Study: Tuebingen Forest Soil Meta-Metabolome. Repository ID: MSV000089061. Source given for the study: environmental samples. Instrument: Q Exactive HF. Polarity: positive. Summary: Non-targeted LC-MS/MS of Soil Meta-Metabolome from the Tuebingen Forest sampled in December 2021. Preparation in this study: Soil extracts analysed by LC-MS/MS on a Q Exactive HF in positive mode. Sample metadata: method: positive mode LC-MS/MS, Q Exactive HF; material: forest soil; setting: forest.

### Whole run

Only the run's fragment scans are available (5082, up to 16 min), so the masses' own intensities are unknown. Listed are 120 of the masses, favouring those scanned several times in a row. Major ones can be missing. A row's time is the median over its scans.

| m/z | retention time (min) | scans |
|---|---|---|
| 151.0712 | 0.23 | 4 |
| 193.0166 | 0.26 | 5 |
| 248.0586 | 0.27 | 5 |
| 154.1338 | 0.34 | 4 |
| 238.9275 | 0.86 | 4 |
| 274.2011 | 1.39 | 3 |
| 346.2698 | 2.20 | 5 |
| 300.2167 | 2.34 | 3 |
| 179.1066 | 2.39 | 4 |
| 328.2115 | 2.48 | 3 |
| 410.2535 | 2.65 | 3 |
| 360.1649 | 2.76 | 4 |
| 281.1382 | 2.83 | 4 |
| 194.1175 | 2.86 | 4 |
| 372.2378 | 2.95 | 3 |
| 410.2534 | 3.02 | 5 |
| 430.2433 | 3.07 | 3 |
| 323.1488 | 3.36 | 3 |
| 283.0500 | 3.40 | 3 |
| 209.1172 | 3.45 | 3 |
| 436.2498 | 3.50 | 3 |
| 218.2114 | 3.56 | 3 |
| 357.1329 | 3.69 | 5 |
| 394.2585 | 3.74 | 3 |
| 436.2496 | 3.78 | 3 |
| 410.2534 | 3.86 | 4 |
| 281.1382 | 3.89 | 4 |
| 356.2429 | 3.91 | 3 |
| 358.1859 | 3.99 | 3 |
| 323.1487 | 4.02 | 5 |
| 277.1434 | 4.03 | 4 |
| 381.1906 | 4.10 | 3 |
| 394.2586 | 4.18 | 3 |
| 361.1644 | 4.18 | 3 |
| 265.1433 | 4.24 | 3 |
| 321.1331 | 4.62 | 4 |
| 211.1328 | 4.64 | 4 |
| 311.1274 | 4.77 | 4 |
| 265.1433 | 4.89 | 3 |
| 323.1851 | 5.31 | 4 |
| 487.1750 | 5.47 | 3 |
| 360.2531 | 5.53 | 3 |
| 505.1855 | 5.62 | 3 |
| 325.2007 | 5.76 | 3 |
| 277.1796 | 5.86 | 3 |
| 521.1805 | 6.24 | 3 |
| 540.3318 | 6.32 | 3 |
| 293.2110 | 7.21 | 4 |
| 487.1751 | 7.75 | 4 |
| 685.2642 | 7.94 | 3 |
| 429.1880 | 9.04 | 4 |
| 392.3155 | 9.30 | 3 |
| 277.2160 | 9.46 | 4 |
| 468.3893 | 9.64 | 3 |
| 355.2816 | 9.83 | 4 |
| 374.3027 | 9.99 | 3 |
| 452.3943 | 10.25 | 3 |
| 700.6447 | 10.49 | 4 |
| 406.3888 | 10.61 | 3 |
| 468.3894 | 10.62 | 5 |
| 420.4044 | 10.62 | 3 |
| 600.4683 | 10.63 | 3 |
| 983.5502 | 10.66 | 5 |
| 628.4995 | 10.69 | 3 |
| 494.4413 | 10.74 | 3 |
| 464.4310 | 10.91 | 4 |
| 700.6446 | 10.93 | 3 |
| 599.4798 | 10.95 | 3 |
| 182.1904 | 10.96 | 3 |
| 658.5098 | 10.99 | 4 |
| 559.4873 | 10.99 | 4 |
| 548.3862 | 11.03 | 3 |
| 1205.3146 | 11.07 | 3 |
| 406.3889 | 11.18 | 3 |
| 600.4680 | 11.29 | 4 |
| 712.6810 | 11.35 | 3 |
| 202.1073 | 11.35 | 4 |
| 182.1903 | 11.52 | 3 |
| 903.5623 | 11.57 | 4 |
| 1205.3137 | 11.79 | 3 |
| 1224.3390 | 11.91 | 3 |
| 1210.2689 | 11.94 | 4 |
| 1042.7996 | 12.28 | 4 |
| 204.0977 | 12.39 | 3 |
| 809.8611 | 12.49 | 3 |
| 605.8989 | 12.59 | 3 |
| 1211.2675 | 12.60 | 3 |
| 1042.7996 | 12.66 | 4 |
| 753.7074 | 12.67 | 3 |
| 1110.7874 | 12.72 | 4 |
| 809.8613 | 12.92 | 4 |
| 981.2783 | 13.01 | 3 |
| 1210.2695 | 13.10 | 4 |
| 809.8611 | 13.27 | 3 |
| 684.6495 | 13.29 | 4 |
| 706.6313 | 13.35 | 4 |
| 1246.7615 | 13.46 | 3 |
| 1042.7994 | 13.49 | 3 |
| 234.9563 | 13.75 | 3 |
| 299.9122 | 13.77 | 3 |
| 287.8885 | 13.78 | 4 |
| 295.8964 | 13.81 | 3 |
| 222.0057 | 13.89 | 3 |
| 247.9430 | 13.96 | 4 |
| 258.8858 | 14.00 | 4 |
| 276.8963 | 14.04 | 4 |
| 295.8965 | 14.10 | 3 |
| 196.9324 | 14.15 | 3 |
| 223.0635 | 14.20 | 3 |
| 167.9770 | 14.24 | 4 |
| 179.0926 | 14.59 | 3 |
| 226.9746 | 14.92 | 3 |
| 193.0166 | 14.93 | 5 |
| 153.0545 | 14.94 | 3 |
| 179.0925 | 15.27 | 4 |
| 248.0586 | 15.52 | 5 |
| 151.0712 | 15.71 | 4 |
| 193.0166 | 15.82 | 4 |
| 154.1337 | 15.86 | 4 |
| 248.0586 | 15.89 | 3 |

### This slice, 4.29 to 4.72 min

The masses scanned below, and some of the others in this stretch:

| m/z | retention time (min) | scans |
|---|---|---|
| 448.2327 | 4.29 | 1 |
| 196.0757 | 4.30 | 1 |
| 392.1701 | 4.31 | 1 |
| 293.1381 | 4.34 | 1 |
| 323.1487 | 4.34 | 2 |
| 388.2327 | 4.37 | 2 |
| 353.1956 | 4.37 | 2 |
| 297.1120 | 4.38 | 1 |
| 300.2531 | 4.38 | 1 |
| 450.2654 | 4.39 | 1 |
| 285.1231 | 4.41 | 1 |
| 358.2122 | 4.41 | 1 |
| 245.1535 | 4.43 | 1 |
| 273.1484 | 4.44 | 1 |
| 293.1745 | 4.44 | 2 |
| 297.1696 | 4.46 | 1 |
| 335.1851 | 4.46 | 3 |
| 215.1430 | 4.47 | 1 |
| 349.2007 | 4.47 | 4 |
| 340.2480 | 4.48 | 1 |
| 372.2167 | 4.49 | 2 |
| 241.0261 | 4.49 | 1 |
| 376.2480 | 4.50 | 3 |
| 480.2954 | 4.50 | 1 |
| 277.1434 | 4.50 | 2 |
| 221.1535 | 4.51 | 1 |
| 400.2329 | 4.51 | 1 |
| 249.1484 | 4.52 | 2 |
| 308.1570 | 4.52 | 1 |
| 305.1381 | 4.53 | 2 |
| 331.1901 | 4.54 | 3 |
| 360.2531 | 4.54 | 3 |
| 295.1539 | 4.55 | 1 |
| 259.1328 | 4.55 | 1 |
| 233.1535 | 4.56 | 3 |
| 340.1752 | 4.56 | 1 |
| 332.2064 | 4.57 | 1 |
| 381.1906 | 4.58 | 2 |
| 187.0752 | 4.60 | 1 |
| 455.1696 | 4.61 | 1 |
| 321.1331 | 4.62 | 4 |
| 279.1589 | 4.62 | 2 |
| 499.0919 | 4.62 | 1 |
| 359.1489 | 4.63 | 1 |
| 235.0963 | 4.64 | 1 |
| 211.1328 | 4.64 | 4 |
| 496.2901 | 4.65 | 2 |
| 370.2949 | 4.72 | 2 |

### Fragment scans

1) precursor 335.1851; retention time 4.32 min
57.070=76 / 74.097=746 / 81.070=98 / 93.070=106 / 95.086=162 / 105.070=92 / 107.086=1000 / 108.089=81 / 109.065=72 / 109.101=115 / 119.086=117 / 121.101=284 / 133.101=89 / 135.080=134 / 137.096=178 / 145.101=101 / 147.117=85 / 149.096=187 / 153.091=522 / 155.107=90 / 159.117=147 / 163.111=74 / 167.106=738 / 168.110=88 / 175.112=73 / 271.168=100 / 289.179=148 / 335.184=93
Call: Composition C19H27O5+; not identified further.
Peak formulas, by exact mass:
  57.070 C4H9+
  81.070 C6H9+
  93.070 C7H9+
  95.086 C7H11+
  105.070 C8H9+
  107.086 C8H11+
  109.065 C7H9O+
  109.101 C8H13+
  119.086 C9H11+
  135.080 C9H11O+
  137.096 C9H13O+
  153.091 C9H13O2+
  155.107 C9H15O2+
  163.111 C11H15O+
  167.106 C10H15O2+
  175.112 C12H15O+
  335.184 C19H27O5+ (precursor)

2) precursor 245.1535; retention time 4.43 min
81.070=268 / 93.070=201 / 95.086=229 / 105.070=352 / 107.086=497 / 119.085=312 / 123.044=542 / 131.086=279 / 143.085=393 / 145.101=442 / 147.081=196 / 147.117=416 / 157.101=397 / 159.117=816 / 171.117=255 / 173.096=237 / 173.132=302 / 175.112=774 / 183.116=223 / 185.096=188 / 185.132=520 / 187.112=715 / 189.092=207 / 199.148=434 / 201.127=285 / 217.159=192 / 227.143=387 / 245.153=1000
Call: Composition C16H21O2+; not identified further.
Peak formulas, by exact mass:
  81.070 C6H9+
  93.070 C7H9+
  95.086 C7H11+
  105.070 C8H9+
  107.086 C8H11+
  119.085 C9H11+
  123.044 C7H7O2+
  143.085 C11H11+
  157.101 C12H13+ loss of C4H8O2
  171.117 C13H15+ loss of C3H6O2
  173.096 C12H13O+ loss of C4H8O
  173.132 C13H17+ loss of C3H4O2
  175.112 C12H15O+ loss of C4H6O
  183.116 C14H15+ loss of C2H6O2
  185.096 C13H13O+ loss of C3H8O
  185.132 C14H17+ loss of C2H4O2
  187.112 C13H15O+ loss of C3H6O
  189.092 C12H13O2+ loss of C4H8
  199.148 C15H19+ loss of CH2O2
  201.127 C14H17O+ loss of C2H4O
  217.159 C15H21O+ loss of CO
  227.143 C16H19O+ loss of H2O
  245.153 C16H21O2+ (precursor)

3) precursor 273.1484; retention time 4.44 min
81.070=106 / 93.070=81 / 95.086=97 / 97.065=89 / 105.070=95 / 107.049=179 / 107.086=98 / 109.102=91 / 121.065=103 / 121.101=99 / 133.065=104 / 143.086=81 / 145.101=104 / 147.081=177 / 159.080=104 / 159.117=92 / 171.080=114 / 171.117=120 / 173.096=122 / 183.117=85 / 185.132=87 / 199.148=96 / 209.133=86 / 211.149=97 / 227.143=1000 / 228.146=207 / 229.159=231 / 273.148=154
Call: Composition C17H21O3+; not identified further.
Peak formulas, by exact mass:
  81.070 C6H9+
  93.070 C7H9+
  95.086 C7H11+
  97.065 C6H9O+
  105.070 C8H9+
  107.049 C7H7O+
  107.086 C8H11+
  109.102 C8H13+
  121.065 C8H9O+
  133.065 C9H9O+
  143.086 C11H11+
  159.080 C11H11O+
  171.080 C12H11O+
  171.117 C13H15+
  173.096 C12H13O+
  183.117 C14H15+ loss of C3H6O3
  185.132 C14H17+ loss of C3H4O3
  199.148 C15H19+ loss of C2H2O3
  209.133 C16H17+ loss of CH2O2 + H2O
  211.149 C16H19+ loss of CH2O3
  227.143 C16H19O+ loss of CH2O2
  229.159 C16H21O+ loss of CO2
  273.148 C17H21O3+ (precursor)

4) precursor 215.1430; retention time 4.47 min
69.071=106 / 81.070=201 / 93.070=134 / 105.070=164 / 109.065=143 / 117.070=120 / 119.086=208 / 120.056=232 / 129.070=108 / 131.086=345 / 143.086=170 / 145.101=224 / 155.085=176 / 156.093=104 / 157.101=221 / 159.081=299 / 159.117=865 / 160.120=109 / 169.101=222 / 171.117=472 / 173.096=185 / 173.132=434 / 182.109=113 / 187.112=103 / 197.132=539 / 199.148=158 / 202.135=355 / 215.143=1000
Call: Composition C15H19O+; not identified further.
Peak formulas, by exact mass:
  69.071 C5H9+
  81.070 C6H9+
  93.070 C7H9+
  105.070 C8H9+
  109.065 C7H9O+
  117.070 C9H9+ loss of C6H10O
  119.086 C9H11+ loss of C6H8O
  129.070 C10H9+ loss of C5H10O
  143.086 C11H11+ loss of C4H8O
  155.085 C12H11+ loss of C3H8O
  156.093 C12H12+•
  157.101 C12H13+ loss of C3H6O
  159.081 C11H11O+ loss of C4H8
  169.101 C13H13+ loss of C2H6O
  171.117 C13H15+ loss of C2H4O
  173.096 C12H13O+ loss of C3H6
  173.132 C13H17+ loss of C2H2O
  182.109 C14H14+•
  187.112 C13H15O+ loss of C2H4
  197.132 C15H17+ loss of H2O
  202.135 C14H18O+•
  215.143 C15H19O+ (precursor)

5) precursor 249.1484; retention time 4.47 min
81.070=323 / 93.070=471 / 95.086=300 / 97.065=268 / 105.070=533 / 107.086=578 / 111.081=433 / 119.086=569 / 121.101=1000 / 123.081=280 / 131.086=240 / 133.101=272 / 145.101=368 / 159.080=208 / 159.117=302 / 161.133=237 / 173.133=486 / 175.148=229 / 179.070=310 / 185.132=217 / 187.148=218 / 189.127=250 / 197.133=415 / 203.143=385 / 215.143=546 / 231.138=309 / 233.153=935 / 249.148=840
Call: Composition C15H21O3+; not identified further.
Peak formulas, by exact mass:
  81.070 C6H9+
  93.070 C7H9+
  95.086 C7H11+
  97.065 C6H9O+
  105.070 C8H9+
  107.086 C8H11+
  111.081 C7H11O+
  119.086 C9H11+
  123.081 C8H11O+
  159.080 C11H11O+ loss of C4H10O2
  161.133 C12H17+ loss of C3H4O3
  173.133 C13H17+ loss of C2H4O3
  175.148 C13H19+ loss of C2H2O3
  179.070 C10H11O3+ loss of C5H10
  185.132 C14H17+ loss of CH2O2 + H2O
  187.148 C14H19+ loss of CH2O3
  189.127 C13H17O+ loss of C2H4O2
  203.143 C14H19O+ loss of CH2O2
  231.138 C15H19O2+ loss of H2O
  249.148 C15H21O3+ (precursor)

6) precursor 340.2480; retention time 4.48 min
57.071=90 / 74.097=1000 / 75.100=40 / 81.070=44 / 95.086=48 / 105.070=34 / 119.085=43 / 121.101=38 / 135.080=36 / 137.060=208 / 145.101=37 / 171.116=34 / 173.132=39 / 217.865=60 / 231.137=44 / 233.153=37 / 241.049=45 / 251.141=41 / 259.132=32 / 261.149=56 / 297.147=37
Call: Composition C19H34NO4+; not identified further.
Peak formulas, by exact mass:
  57.071 C4H9+
  74.097 C4H12N+
  81.070 C6H9+
  95.086 C7H11+
  119.085 C9H11+
  137.060 C8H9O2+

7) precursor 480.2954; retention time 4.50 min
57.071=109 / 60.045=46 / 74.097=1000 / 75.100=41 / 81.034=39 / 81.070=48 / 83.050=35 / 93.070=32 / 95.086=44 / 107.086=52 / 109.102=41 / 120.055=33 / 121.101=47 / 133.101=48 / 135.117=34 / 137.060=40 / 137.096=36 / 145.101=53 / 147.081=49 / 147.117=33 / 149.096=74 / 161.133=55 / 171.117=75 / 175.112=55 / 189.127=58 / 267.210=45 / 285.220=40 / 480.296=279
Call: Composition C26H42NO7+; not identified further.
Peak formulas, by exact mass:
  57.071 C4H9+
  60.045 C2H6NO+
  74.097 C4H12N+
  81.070 C6H9+
  95.086 C7H11+
  107.086 C8H11+
  109.102 C8H13+
  161.133 C12H17+
  171.117 C13H15+
  175.112 C12H15O+
  189.127 C13H17O+
  267.210 C20H27+
  480.296 C26H42NO7+ (precursor)

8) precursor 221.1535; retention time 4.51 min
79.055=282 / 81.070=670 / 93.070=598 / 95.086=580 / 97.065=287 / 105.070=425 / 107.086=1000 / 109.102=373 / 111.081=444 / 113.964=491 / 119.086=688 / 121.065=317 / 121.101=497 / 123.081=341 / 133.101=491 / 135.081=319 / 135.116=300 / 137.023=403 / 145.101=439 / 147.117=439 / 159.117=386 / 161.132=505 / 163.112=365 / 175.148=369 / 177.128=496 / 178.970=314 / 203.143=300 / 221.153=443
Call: Composition C14H21O2+; not identified further.
Peak formulas, by exact mass:
  79.055 C6H7+
  81.070 C6H9+
  93.070 C7H9+
  95.086 C7H11+
  97.065 C6H9O+
  105.070 C8H9+
  107.086 C8H11+
  109.102 C8H13+
  111.081 C7H11O+
  119.086 C9H11+
  121.065 C8H9O+
  123.081 C8H11O+ loss of C6H10O
  135.081 C9H11O+ loss of C5H10O
  135.116 C10H15+ loss of C4H6O2
  161.132 C12H17+ loss of C2H4O2
  163.112 C11H15O+ loss of C3H6O
  175.148 C13H19+ loss of CH2O2
  177.128 C12H17O+ loss of C2H4O
  203.143 C14H19O+ loss of H2O
  221.153 C14H21O2+ (precursor)

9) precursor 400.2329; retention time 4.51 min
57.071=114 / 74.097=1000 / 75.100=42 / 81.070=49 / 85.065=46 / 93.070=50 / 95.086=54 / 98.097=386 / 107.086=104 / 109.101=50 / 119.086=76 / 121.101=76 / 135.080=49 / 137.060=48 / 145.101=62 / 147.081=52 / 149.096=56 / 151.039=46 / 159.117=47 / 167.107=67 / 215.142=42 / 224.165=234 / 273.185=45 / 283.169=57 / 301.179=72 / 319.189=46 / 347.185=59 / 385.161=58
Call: Composition C20H34NO7+; not identified further.
Peak formulas, by exact mass:
  57.071 C4H9+
  81.070 C6H9+
  85.065 C5H9O+
  93.070 C7H9+
  95.086 C7H11+
  107.086 C8H11+
  109.101 C8H13+
  119.086 C9H11+
  135.080 C9H11O+
  137.060 C8H9O2+
  151.039 C8H7O3+
  167.107 C10H15O2+
  224.165 C13H22NO2+
  273.185 C18H25O2+
  283.169 C19H23O2+
  347.185 C20H27O5+ loss of 2 H2O + NH3

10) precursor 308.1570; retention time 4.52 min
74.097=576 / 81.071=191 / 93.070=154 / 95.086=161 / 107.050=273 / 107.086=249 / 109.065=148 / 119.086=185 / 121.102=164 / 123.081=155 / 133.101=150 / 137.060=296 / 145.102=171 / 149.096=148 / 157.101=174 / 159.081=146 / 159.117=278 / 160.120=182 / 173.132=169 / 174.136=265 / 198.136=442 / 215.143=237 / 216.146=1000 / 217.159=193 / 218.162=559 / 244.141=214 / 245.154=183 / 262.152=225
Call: Composition C17H23O5+; not identified further. The selected precursor is its M+1 isotope peak.

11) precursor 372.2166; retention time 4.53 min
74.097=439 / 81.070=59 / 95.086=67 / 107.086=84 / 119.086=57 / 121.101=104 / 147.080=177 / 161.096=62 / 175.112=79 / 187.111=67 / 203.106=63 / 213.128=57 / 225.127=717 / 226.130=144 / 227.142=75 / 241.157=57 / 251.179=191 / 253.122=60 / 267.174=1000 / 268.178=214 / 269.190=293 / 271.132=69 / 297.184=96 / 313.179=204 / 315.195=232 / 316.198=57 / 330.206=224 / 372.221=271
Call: Composition C22H30NO4+; not identified further.
Peak formulas, by exact mass:
  74.097 C4H12N+
  81.070 C6H9+
  95.086 C7H11+
  107.086 C8H11+
  119.086 C9H11+
  161.096 C11H13O+
  175.112 C12H15O+
  187.111 C13H15O+
  203.106 C13H15O2+
  213.128 C15H17O+
  225.127 C16H17O+
  251.179 C19H23+
  267.174 C19H23O+
  269.190 C19H25O+
  315.195 C20H27O3+ loss of C2H3NO
  330.206 C20H28NO3+ loss of C2H2O
  372.221 C22H30NO4+ (precursor)

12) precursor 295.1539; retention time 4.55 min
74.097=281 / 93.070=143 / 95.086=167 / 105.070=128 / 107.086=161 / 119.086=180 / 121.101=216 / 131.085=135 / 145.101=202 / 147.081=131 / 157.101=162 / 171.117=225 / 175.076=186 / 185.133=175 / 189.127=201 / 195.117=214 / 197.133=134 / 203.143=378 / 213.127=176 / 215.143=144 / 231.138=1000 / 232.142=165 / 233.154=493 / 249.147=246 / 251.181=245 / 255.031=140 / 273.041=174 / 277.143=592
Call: Composition C16H23O5+; not identified further. Another ion of the same compound would help confirm this.
Peak formulas, by exact mass:
  93.070 C7H9+
  95.086 C7H11+
  105.070 C8H9+
  107.086 C8H11+
  119.086 C9H11+
  157.101 C12H13+
  171.117 C13H15+
  175.076 C11H11O2+
  185.133 C14H17+
  189.127 C13H17O+
  195.117 C15H15+
  197.133 C15H17+
  203.143 C14H19O+ loss of C2H4O4
  213.127 C15H17O+
  215.143 C15H19O+ loss of CH4O4
  231.138 C15H19O2+ loss of CH2O2 + H2O
  233.154 C15H21O2+ loss of CH2O3
  277.143 C16H21O4+ loss of H2O

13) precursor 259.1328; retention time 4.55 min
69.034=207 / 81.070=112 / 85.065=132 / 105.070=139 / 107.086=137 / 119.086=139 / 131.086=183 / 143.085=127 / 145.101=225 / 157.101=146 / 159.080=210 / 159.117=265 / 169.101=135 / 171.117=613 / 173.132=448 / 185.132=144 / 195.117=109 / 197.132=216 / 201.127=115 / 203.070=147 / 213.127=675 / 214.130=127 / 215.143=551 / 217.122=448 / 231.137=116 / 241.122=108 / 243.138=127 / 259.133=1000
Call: Composition C16H19O3+; not identified further.
Peak formulas, by exact mass:
  69.034 C4H5O+
  81.070 C6H9+
  85.065 C5H9O+
  105.070 C8H9+
  107.086 C8H11+
  119.086 C9H11+
  143.085 C11H11+
  157.101 C12H13+
  159.080 C11H11O+
  169.101 C13H13+ loss of C3H6O3
  171.117 C13H15+ loss of C3H4O3
  173.132 C13H17+ loss of C3H2O3
  185.132 C14H17+ loss of C2H2O3
  195.117 C15H15+ loss of CH2O2 + H2O
  197.132 C15H17+ loss of CH2O3
  201.127 C14H17O+ loss of C2H2O2
  203.070 C12H11O3+ loss of C4H8
  213.127 C15H17O+ loss of CH2O2
  215.143 C15H19O+ loss of CO2
  217.122 C14H17O2+ loss of C2H2O
  231.137 C15H19O2+ loss of CO
  241.122 C16H17O2+ loss of H2O
  259.133 C16H19O3+ (precursor)

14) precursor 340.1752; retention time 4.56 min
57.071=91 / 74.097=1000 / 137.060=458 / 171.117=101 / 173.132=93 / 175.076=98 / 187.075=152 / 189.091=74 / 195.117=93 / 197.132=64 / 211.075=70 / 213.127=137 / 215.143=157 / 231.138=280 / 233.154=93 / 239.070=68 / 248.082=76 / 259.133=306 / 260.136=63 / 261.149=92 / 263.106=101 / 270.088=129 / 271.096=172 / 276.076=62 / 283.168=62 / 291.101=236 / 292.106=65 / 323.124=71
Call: Composition C17H26NO6+; not identified further.
Peak formulas, by exact mass:
  57.071 C4H9+
  137.060 C8H9O2+
  171.117 C13H15+
  173.132 C13H17+
  175.076 C11H11O2+
  187.075 C12H11O2+
  189.091 C12H13O2+
  195.117 C15H15+
  197.132 C15H17+
  211.075 C14H11O2+
  213.127 C15H17O+
  215.143 C15H19O+
  231.138 C15H19O2+
  233.154 C15H21O2+
  259.133 C16H19O3+
  261.149 C16H21O3+ loss of CH5NO3

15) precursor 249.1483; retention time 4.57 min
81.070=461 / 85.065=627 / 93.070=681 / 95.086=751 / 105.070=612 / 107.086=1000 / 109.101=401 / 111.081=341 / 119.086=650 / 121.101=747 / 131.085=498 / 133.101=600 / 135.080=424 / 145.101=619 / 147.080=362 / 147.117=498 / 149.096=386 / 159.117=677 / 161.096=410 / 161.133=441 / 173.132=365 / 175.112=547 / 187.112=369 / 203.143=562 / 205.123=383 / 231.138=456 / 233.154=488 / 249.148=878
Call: Composition C15H21O3+; not identified further.
Peak formulas, by exact mass:
  81.070 C6H9+
  85.065 C5H9O+
  93.070 C7H9+
  95.086 C7H11+
  105.070 C8H9+
  107.086 C8H11+
  109.101 C8H13+
  111.081 C7H11O+
  119.086 C9H11+
  135.080 C9H11O+
  161.096 C11H13O+ loss of C4H8O2
  161.133 C12H17+ loss of C3H4O3
  173.132 C13H17+ loss of C2H4O3
  175.112 C12H15O+ loss of C3H6O2
  187.112 C13H15O+ loss of C2H6O2
  203.143 C14H19O+ loss of CH2O2
  205.123 C13H17O2+ loss of C2H4O
  231.138 C15H19O2+ loss of H2O
  249.148 C15H21O3+ (precursor)

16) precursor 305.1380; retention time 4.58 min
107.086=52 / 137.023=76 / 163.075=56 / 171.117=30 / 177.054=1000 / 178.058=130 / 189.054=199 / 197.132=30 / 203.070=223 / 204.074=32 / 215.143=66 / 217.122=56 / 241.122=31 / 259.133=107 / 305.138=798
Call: Likely formula C17H20O5 ([M+H]+, ion C17H21O5+).
Candidates for C17H20O5 [M+H]+, with the chance of each:
  CC1(C(=O)O)CCCC2(C)c3cc(O)c(O)cc3C(=O)CC12 (in silico), p=0.09
  CC1(C(=O)O)CCCC2(C)c3ccc(O)c(O)c3C(=O)CC12 (in silico), p=0.06
  something else, p=0.85
Peak formulas, by exact mass:
  107.086 C8H11+
  137.023 C7H5O3+
  163.075 C10H11O2+
  177.054 C10H9O3+
  189.054 C11H9O3+
  203.070 C12H11O3+
  215.143 C15H19O+ loss of C2H2O4
  217.122 C14H17O2+ loss of C3H4O3
  259.133 C16H19O3+ loss of CH2O2
  305.138 C17H21O5+ (precursor)

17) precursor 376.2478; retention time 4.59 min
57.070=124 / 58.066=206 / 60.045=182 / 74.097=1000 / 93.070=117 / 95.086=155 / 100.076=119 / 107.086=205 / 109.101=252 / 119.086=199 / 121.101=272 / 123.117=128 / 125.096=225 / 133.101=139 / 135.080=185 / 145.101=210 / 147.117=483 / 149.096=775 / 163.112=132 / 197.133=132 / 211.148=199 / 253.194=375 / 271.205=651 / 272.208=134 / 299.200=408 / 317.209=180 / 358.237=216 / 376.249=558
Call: Composition C22H34NO4+; not identified further.
Peak formulas, by exact mass:
  57.070 C4H9+
  58.066 C3H8N+
  60.045 C2H6NO+
  74.097 C4H12N+
  93.070 C7H9+
  95.086 C7H11+
  100.076 C5H10NO+
  107.086 C8H11+
  109.101 C8H13+
  119.086 C9H11+
  123.117 C9H15+
  125.096 C8H13O+
  135.080 C9H11O+
  163.112 C11H15O+
  197.133 C15H17+
  211.148 C16H19+
  299.200 C20H27O2+ loss of C2H7NO2
  376.249 C22H34NO4+ (precursor)

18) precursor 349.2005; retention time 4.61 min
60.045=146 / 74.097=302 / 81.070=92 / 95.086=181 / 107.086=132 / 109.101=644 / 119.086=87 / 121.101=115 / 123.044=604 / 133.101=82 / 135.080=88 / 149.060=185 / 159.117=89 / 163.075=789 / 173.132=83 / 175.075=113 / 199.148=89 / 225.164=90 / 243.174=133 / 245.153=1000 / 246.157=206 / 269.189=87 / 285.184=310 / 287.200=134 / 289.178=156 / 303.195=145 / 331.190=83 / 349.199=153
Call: Likely formula C20H28O5 ([M+H]+, ion C20H29O5+).
Peak formulas, by exact mass:
  81.070 C6H9+
  95.086 C7H11+
  107.086 C8H11+
  109.101 C8H13+
  119.086 C9H11+
  123.044 C7H7O2+
  135.080 C9H11O+
  149.060 C9H9O2+
  163.075 C10H11O2+
  173.132 C13H17+
  175.075 C11H11O2+
  199.148 C15H19+
  225.164 C17H21+
  243.174 C17H23O+
  245.153 C16H21O2+
  331.190 C20H27O4+ loss of H2O
  349.199 C20H29O5+ (precursor)

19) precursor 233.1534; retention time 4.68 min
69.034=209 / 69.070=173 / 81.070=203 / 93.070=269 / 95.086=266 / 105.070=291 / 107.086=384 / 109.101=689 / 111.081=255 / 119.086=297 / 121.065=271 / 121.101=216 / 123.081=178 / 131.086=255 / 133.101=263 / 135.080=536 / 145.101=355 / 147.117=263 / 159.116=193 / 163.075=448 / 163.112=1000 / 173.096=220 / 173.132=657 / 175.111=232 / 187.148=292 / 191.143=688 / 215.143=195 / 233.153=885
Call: Composition C15H21O2+; not identified further.
Peak formulas, by exact mass:
  69.034 C4H5O+
  69.070 C5H9+
  81.070 C6H9+
  93.070 C7H9+
  95.086 C7H11+
  105.070 C8H9+
  107.086 C8H11+
  109.101 C8H13+
  111.081 C7H11O+
  119.086 C9H11+
  121.065 C8H9O+
  123.081 C8H11O+
  135.080 C9H11O+ loss of C6H10O
  163.075 C10H11O2+ loss of C5H10
  163.112 C11H15O+ loss of C4H6O
  173.096 C12H13O+ loss of C3H8O
  173.132 C13H17+ loss of C2H4O2
  175.111 C12H15O+ loss of C3H6O
  187.148 C14H19+ loss of CH2O2
  191.143 C13H19O+ loss of C2H2O
  215.143 C15H19O+ loss of H2O
  233.153 C15H21O2+ (precursor)

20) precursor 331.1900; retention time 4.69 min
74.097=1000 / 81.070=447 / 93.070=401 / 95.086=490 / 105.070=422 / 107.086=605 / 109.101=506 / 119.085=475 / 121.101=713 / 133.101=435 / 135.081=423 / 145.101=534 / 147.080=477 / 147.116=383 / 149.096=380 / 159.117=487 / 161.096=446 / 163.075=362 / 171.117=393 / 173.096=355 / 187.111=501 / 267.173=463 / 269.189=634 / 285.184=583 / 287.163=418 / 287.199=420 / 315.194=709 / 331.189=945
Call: Composition C20H27O4+; not identified further.
Peak formulas, by exact mass:
  81.070 C6H9+
  93.070 C7H9+
  95.086 C7H11+
  105.070 C8H9+
  107.086 C8H11+
  109.101 C8H13+
  119.085 C9H11+
  135.081 C9H11O+
  161.096 C11H13O+
  163.075 C10H11O2+
  171.117 C13H15+
  173.096 C12H13O+
  187.111 C13H15O+
  331.189 C20H27O4+ (precursor)

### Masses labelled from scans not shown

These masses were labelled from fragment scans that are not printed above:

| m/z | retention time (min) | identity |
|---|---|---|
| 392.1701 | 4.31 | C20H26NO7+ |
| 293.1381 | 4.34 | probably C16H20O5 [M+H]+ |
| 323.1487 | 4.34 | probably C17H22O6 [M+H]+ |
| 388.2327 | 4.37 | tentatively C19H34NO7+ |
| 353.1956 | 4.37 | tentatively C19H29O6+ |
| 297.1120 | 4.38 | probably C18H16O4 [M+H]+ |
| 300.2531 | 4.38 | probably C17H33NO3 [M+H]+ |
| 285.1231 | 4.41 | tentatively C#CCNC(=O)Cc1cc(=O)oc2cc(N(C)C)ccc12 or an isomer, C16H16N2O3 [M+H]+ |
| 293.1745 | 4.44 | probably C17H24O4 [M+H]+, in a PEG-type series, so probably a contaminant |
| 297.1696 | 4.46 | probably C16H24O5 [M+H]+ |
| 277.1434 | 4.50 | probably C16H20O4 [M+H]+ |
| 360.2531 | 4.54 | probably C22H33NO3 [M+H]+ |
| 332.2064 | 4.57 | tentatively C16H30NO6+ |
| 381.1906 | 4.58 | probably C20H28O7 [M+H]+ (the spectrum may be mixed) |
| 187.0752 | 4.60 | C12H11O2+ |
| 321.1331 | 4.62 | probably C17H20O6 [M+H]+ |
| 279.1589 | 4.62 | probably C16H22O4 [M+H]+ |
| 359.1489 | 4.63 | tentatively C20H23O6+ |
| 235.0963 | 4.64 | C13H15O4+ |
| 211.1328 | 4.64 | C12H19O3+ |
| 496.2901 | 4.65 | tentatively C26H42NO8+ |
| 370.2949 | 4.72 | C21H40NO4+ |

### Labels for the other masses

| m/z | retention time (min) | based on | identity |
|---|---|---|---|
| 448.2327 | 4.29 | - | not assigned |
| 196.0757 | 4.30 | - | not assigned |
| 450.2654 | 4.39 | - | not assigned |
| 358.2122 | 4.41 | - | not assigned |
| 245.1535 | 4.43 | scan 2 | C16H21O2+ |
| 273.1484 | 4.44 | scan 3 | C17H21O3+ |
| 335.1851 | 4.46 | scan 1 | C19H27O5+ |
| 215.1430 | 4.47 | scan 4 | C15H19O+ |
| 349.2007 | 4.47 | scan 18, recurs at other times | probably C20H28O5 [M+H]+ (perhaps background, or a peak's tail) |
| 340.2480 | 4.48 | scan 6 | C19H34NO4+ |
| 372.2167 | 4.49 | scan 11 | C22H30NO4+ |
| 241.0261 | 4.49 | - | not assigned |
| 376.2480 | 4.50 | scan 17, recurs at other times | C22H34NO4+ (perhaps background, or a peak's tail) |
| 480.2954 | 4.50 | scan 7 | C26H42NO7+ |
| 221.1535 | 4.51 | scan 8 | C14H21O2+ |
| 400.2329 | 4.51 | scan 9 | C20H34NO7+ |
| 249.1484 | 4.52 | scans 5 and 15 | C15H21O3+, in a PEG-type series, so probably a contaminant |
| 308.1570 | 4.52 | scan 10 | perhaps an isotope peak of C17H23O5+ |
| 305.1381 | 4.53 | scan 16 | probably C17H20O5 [M+H]+ |
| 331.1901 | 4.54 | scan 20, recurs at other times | C20H27O4+ (perhaps background, or a peak's tail) |
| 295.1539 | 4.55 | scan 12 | probably C16H23O5+ |
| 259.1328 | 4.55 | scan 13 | C16H19O3+ |
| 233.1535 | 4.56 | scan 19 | C15H21O2+ |
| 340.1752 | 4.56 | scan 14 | C17H26NO6+ |
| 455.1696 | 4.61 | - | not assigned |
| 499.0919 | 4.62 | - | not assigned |